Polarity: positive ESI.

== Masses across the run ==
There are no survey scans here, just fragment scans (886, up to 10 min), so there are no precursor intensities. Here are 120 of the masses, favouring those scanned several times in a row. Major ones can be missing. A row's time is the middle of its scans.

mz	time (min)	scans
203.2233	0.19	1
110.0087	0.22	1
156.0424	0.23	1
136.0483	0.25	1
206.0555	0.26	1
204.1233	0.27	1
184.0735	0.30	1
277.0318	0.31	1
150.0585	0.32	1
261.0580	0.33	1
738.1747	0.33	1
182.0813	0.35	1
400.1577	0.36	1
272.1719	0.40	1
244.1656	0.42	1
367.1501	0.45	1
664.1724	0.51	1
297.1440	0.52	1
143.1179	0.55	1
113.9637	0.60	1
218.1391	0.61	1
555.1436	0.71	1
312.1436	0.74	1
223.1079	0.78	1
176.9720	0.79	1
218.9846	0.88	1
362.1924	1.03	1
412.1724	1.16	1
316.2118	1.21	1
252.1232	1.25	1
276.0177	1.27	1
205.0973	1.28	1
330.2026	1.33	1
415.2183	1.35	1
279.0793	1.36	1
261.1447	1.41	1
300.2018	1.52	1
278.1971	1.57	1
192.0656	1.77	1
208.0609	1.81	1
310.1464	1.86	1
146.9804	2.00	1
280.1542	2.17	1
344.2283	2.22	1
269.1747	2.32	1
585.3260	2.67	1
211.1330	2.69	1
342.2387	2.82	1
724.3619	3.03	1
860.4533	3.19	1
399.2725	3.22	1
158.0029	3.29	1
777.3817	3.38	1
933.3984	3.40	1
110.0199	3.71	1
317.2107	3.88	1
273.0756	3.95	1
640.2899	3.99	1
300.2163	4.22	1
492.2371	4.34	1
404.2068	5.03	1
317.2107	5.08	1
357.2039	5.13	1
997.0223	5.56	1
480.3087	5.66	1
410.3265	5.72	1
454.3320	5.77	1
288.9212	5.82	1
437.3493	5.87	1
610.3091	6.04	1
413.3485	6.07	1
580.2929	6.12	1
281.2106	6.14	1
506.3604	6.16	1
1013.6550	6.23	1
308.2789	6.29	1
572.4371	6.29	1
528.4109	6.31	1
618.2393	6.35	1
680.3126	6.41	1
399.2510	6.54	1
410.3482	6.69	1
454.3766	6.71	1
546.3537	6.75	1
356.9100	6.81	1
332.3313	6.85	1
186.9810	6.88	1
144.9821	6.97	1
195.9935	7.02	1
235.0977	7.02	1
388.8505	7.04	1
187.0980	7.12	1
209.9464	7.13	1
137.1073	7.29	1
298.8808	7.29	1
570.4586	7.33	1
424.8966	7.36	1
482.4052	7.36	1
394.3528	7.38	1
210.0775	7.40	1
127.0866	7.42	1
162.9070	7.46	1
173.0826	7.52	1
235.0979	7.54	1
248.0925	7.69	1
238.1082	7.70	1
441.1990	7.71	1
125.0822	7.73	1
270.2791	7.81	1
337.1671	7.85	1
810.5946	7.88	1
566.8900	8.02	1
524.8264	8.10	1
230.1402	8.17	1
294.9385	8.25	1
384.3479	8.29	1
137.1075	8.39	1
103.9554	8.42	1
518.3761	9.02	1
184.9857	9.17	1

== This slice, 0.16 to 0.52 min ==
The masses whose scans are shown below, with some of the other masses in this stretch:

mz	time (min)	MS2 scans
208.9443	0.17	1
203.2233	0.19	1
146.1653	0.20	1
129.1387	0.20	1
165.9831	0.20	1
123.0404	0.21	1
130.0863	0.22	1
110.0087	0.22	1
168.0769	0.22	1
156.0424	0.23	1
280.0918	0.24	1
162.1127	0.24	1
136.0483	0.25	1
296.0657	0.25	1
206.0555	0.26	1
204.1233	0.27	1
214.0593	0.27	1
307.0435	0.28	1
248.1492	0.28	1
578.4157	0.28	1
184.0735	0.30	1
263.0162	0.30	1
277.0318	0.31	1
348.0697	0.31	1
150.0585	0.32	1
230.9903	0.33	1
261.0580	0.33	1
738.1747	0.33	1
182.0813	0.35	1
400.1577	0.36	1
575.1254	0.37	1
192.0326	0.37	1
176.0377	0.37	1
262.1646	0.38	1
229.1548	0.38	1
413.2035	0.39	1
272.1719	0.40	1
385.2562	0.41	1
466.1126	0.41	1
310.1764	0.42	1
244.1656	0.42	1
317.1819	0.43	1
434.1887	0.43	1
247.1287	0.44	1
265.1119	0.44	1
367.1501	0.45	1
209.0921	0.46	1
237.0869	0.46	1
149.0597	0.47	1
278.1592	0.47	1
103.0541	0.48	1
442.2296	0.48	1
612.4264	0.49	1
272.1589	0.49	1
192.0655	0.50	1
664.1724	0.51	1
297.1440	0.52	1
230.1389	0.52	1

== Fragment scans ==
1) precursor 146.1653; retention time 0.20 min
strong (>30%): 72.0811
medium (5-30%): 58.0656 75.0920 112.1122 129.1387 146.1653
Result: Neutral formula C7H19N3 ([M+H]+); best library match spermidine, SMILES NCCCCNCCCN. Regioisomers cannot be ruled out by MS2.

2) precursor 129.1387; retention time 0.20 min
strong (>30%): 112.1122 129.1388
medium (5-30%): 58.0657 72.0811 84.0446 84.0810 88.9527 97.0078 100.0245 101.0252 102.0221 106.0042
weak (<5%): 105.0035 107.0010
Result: Elutes with scan 1, and together they fit one molecule, C7H19N3, as [M+H]+ there and [M+H-NH3]+ here. So this ion is probably C7H17N2+.

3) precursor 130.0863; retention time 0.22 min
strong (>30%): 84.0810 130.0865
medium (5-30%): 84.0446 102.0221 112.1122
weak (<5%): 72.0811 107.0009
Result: Likely formula C6H11NO2 ([M+H]+, ion C6H12NO2+). (p = 0.92).
Candidates for C6H11NO2 [M+H]+, with the chance of each: Pipecolic acid, O=C(O)C1CCCCN1, p=0.12; cycloleucine, NC1(C(=O)O)CCCC1, p=0.05; 2-iminohexanoic acid, CCCCC(=N)C(=O)O, p=0.03; other, p=0.80

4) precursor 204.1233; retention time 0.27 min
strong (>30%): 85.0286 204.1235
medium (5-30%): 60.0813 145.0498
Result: Level 2: Acetylcarnitine | C9H18NO4 | [M]+ | CC(=O)OC(CC(=O)O)C[N+](C)(C)C Lipid shorthand: CAR 2:0. Isomers are not excluded.

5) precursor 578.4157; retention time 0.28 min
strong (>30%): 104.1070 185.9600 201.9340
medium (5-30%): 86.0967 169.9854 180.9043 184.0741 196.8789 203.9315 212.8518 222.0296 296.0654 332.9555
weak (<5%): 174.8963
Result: Small ions: 104.1070 C5H14NO+, 86.0967 C5H12N+. Commonly read as 104.1070 (choline), though other structures fit.

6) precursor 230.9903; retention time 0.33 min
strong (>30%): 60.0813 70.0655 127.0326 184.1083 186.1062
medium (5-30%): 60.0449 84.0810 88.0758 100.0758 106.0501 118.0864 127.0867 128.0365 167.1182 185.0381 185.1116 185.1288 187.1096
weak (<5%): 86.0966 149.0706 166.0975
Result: Unassigned.

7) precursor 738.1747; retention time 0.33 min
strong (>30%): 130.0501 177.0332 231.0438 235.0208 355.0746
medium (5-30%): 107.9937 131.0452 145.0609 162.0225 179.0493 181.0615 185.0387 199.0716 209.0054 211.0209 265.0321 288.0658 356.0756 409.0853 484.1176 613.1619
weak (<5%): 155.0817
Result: Small ions: 145.0609 C5H9N2O3+, 130.0501 C5H8NO3+.

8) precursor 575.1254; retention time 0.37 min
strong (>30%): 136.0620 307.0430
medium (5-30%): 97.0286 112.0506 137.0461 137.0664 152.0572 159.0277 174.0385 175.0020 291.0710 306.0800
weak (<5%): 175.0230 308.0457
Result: Small ions: 137.0461 C5H5N4O+, 136.0620 C5H6N5+, 112.0506 C4H6N3O+, 97.0286 C5H5O2+. Commonly read as 136.0620 (protonated adenine), though other structures fit.

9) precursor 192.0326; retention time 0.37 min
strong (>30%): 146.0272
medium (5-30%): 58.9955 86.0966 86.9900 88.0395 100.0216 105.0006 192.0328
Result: Mass differences fit CH2O2 to 146.0272. Tentatively 2-methyl-1,3-thiazolidine-2,4-dicarboxylic acid, CC1(C(=O)O)NC(C(=O)O)CS1 (C6H9NO4S, [M+H]+). (p = 0.50).
Candidates for C6H9NO4S [M+H]+, with the chance of each: 2-methyl-1,3-thiazolidine-2,4-dicarboxylic acid, CC1(C(=O)O)NC(C(=O)O)CS1, p=0.50; 2-(carboxymethyl)-1,3-thiazolidine-4-carboxylic acid, O=C(O)CC1NC(C(=O)O)CS1, p=0.08; 2-methyl-1,3-thiazolidine-2,5-dicarboxylic acid, CC1(C(=O)O)NCC(C(=O)O)S1, p=0.05; thiomorpholine-3,5-dicarboxylic acid, O=C(O)C1CSCC(C(=O)O)N1, p=0.04; other, p=0.33

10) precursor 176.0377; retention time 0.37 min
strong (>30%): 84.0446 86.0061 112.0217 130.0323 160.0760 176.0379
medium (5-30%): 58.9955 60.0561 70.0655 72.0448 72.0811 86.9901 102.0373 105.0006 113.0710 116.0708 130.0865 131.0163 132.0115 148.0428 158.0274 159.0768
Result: Mass differences fit CO to 148.0428, CH2O2 to 130.0323, CH2O2 + H2O to 112.0217. Ion formula C6H10NO3S+; adduct and structure open. (p = 0.93) Likely class: Carboxylic acids and derivatives.

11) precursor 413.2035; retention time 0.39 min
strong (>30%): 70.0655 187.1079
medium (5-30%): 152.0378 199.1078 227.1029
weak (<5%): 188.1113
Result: Likely formula C18H28N4O7 ([M+H]+, ion C18H29N4O7+). (p = 0.99).
Candidates for C18H28N4O7 [M+H]+, with the chance of each: CC(NC(=O)C1CCCN1C(=O)C(CCC(=O)O)NC(=O)C1CCCN1)C(=O)O (in silico), p=0.20; other, p=0.80

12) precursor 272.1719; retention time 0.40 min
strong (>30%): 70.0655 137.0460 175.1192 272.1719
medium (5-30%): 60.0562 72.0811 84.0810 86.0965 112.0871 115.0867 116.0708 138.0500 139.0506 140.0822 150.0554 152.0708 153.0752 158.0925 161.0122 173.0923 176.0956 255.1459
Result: Likely formula C11H21N5O3 ([M+H]+, ion C11H22N5O3+). (p = 0.98)

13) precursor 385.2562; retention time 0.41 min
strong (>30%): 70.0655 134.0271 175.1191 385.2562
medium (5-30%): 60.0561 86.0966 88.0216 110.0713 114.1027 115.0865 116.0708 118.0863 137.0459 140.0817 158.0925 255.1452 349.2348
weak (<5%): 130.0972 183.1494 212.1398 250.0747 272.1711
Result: Likely formula C17H32N6O4 ([M+H]+, ion C17H33N6O4+). (p = 0.96).
Candidates for C17H32N6O4 [M+H]+, with the chance of each: leucylprolylarginine, CC(C)CC(N)C(=O)N1CCCC1C(=O)NC(CCCN=C(N)N)C(=O)O, p=0.26; Ile-Pro-Arg, CCC(C)C(N)C(=O)N1CCCC1C(=O)NC(CCCN=C(N)N)C(=O)O, p=0.16; other, p=0.58

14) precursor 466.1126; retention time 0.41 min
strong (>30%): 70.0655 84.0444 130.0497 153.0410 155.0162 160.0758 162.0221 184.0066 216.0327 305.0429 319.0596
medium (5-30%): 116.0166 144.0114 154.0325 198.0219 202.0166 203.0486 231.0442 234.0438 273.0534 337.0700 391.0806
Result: Mass differences fit C2H5NO2 to 391.0806, C5H7NO3 to 337.0700. Small ions: 130.0497 C5H8NO3+, 84.0444 C4H6NO+, 70.0655 C4H8N+. Commonly read as 84.0444 (glutamate or glutamine fragment), 70.0655 (proline immonium), though other structures fit.

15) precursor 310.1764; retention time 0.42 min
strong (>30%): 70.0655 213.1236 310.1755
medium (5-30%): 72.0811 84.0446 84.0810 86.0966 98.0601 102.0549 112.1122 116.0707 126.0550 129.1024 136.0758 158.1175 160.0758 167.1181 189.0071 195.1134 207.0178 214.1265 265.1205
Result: [M+H]+ of C15H23N3O4; a weak lead is Pro-Pro-Pro, O=C(O)C1CCCN1C(=O)C1CCCN1C(=O)C1CCCN1 or something close to it. (p = 0.69)

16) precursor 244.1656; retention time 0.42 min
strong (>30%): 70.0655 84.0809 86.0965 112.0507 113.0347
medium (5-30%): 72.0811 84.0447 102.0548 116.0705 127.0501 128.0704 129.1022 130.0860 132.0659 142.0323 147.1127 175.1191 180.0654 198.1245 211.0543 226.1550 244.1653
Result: Likely formula C11H21N3O3 ([M+H]+, ion C11H22N3O3+). (p = 0.96). Likely class: Carboxylic acids and derivatives.
Candidates for C11H21N3O3 [M+H]+, with the chance of each: prolyllysine, NCCCCC(NC(=O)C1CCCN1)C(=O)O, p=0.16; Lysylproline, NCCCCC(N)C(=O)N1CCCC1C(=O)O, p=0.07; other, p=0.77

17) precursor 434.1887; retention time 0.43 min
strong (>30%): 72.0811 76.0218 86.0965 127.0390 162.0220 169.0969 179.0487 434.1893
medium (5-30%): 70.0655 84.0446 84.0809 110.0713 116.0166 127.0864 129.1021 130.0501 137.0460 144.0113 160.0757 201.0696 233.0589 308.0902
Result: Likely formula C17H31N5O4S2 ([M+H]+, ion C17H32N5O4S2+). A better scan would help confirm this. (p = 0.80)

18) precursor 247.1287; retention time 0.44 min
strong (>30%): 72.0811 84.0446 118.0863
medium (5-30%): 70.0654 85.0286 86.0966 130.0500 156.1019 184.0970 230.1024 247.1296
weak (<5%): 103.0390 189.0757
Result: Mass differences fit NH3 to 230.1024, C5H7NO3 to 118.0863. Tentatively gamma-glutamylvaline, CC(C)C(NC(=O)CCC(N)C(=O)O)C(=O)O (C10H18N2O5, [M+H]+). (p = 0.70).
Candidates for C10H18N2O5 [M+H]+, with the chance of each: gamma-glutamylvaline, CC(C)C(NC(=O)CCC(N)C(=O)O)C(=O)O, p=0.70; 2-amino-5-[[(1S)-1-carboxybutyl]amino]-5-oxopentanoic acid, CCCC(NC(=O)CCC(N)C(=O)O)C(=O)O, p=0.04; other, p=0.26

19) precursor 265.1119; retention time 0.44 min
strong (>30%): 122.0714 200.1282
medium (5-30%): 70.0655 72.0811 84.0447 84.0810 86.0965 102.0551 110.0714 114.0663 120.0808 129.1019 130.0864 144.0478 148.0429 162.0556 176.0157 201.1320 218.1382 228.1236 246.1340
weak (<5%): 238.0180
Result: Ion formula C12H17N4OS+; adduct and structure open. (p = 1.00)

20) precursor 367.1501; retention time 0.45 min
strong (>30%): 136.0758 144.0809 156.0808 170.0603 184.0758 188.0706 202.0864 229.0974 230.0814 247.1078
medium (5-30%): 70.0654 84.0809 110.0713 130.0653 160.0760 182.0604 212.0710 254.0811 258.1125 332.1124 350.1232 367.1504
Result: Mass differences fit NH3 to 350.1232, H2O + NH3 to 332.1124. Small ions: 156.0808 C11H10N+, 144.0809 C10H10N+, 136.0758 C8H10NO+, 130.0653 C9H8N+, 70.0654 C4H8N+. Commonly read as 136.0758 (tyrosine immonium), 130.0653 (indole methylene), 70.0654 (proline immonium), though other structures fit. Formula candidates: C17H23N2O7+ 0.92. The first would be C17H22N2O7 as [M+H]+.

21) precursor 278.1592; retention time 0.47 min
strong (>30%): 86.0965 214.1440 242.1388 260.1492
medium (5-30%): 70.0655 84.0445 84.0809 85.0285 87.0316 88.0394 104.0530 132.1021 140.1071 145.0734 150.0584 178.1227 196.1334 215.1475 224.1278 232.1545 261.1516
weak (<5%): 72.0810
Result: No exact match. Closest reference: a known compound, CC(C)CC(NC(C=O)C(O)C(O)C(O)CO)C(=O)O ([M+H]+ 294.1547), shifted by -15.9949 (-O). That gives C12H23NO6 ([M+H]+). The formula is firmer than the structure.

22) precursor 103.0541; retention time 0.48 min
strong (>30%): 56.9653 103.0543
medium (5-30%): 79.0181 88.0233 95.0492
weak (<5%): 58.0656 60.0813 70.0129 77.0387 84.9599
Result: Ion formula C8H7+; adduct and structure open. Possibly formed in the source. Much of the strong signal is not assigned to this ion.

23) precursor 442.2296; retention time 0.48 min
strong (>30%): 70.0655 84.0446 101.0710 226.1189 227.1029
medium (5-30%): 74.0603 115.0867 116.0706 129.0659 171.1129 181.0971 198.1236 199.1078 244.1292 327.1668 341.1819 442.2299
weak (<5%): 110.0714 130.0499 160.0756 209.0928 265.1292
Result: Likely formula C19H31N5O7 ([M+H]+, ion C19H32N5O7+). (p = 0.98).
Candidates for C19H31N5O7 [M+H]+, with the chance of each: CC(O)C(N)C(=O)N1CCCC1C(=O)NC(CCC(N)=O)C(=O)N1CCCC1C(=O)O (in silico), p=0.20; other, p=0.80

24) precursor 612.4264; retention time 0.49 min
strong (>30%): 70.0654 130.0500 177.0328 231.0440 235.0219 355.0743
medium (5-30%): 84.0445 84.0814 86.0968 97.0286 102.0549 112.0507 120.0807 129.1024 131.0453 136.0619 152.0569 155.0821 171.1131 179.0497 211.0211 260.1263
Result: Small ions: 155.0821 C7H11N2O2+, 136.0619 C5H6N5+, 130.0500 C5H8NO3+, 112.0507 C4H6N3O+, 70.0654 C4H8N+. Commonly read as 136.0619 (protonated adenine), 70.0654 (proline immonium), though other structures fit.

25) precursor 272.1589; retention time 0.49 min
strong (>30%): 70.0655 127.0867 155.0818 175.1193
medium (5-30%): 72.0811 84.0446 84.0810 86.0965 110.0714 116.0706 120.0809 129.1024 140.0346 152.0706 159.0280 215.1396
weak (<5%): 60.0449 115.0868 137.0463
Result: Small ions: 155.0818 C7H11N2O2+, 127.0867 C6H11N2O+, 86.0965 C5H12N+, 84.0810 C5H10N+, 70.0655 C4H8N+. Commonly read as 86.0965 (leucine or isoleucine immonium), 84.0810 (lysine or pipecolate immonium), 70.0655 (proline immonium), though other structures fit.

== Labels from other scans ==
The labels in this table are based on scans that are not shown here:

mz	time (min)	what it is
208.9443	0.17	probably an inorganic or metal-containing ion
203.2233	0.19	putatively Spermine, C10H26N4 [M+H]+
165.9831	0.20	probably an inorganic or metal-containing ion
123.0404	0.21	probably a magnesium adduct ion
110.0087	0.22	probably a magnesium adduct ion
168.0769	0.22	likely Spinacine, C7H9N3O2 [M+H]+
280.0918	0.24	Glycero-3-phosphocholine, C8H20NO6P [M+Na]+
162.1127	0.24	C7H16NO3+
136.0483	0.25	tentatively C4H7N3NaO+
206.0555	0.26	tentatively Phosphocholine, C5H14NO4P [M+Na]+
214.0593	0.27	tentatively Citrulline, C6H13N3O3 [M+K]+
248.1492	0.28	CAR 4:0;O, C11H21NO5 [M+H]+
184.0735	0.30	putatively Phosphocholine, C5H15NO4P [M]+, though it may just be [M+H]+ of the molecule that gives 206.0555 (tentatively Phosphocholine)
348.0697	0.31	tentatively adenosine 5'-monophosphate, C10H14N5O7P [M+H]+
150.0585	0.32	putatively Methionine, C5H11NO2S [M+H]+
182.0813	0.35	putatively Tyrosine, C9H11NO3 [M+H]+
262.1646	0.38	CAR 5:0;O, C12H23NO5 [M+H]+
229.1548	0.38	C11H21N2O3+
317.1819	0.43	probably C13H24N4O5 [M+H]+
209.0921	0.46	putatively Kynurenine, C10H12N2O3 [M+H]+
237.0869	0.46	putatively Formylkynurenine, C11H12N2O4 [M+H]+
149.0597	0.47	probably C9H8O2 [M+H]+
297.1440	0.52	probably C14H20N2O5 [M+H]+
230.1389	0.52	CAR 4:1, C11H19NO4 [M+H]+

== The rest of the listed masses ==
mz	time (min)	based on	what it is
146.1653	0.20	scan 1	putatively spermidine, C7H19N3 [M+H]+
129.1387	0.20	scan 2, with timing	probably [M+H-NH3]+ of the molecule that gives 146.1653 (putatively spermidine)
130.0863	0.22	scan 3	probably C6H11NO2 [M+H]+
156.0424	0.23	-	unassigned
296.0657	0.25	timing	probably [M+K]+ of the molecule that gives 280.0918 (Glycero-3-phosphocholine)
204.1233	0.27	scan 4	putatively Acetylcarnitine, C9H18NO4 [M]+
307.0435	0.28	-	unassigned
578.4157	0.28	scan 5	unassigned
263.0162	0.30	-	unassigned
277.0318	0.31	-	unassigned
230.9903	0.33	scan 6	unassigned
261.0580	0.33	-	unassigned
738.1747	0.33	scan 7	unassigned
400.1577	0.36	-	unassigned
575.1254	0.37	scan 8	unassigned
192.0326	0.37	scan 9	tentatively 2-methyl-1,3-thiazolidine-2,4-dicarboxylic acid, C6H9NO4S [M+H]+
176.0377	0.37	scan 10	C6H10NO3S+
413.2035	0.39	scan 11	probably C18H28N4O7 [M+H]+
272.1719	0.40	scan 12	probably C11H21N5O3 [M+H]+
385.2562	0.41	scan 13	probably C17H32N6O4 [M+H]+
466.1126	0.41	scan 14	unassigned
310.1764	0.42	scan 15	tentatively Pro-Pro-Pro or an isomer, C15H23N3O4 [M+H]+
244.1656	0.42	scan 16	probably C11H21N3O3 [M+H]+
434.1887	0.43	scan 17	probably C17H31N5O4S2 [M+H]+
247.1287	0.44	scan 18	tentatively gamma-glutamylvaline, C10H18N2O5 [M+H]+
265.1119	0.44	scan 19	C12H17N4OS+
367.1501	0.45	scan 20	unassigned
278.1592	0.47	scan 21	probably C12H23NO6 [M+H]+
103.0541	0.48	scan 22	probably C8H7+ (the spectrum may be mixed)
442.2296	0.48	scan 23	probably C19H31N5O7 [M+H]+
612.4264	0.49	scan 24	unassigned
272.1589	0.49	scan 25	unassigned
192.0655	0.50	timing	probably [M+H-NH3]+ of the molecule that gives 209.0921 (putatively Kynurenine)
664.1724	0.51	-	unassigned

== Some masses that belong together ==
- At 0.20 min, 2 masses probably come from one molecule, putatively spermidine (C7H19N3): 146.1653 [M+H]+ and 129.1387 [M+H-NH3]+.
- At 0.24 min, 2 masses probably come from one molecule, Glycero-3-phosphocholine (C8H20NO6P): 280.0918 [M+Na]+ and 296.0657 [M+K]+.
- At 0.46 min, 2 masses probably come from one molecule, putatively Kynurenine (C10H12N2O3): 209.0921 [M+H]+ and 192.0655 [M+H-NH3]+.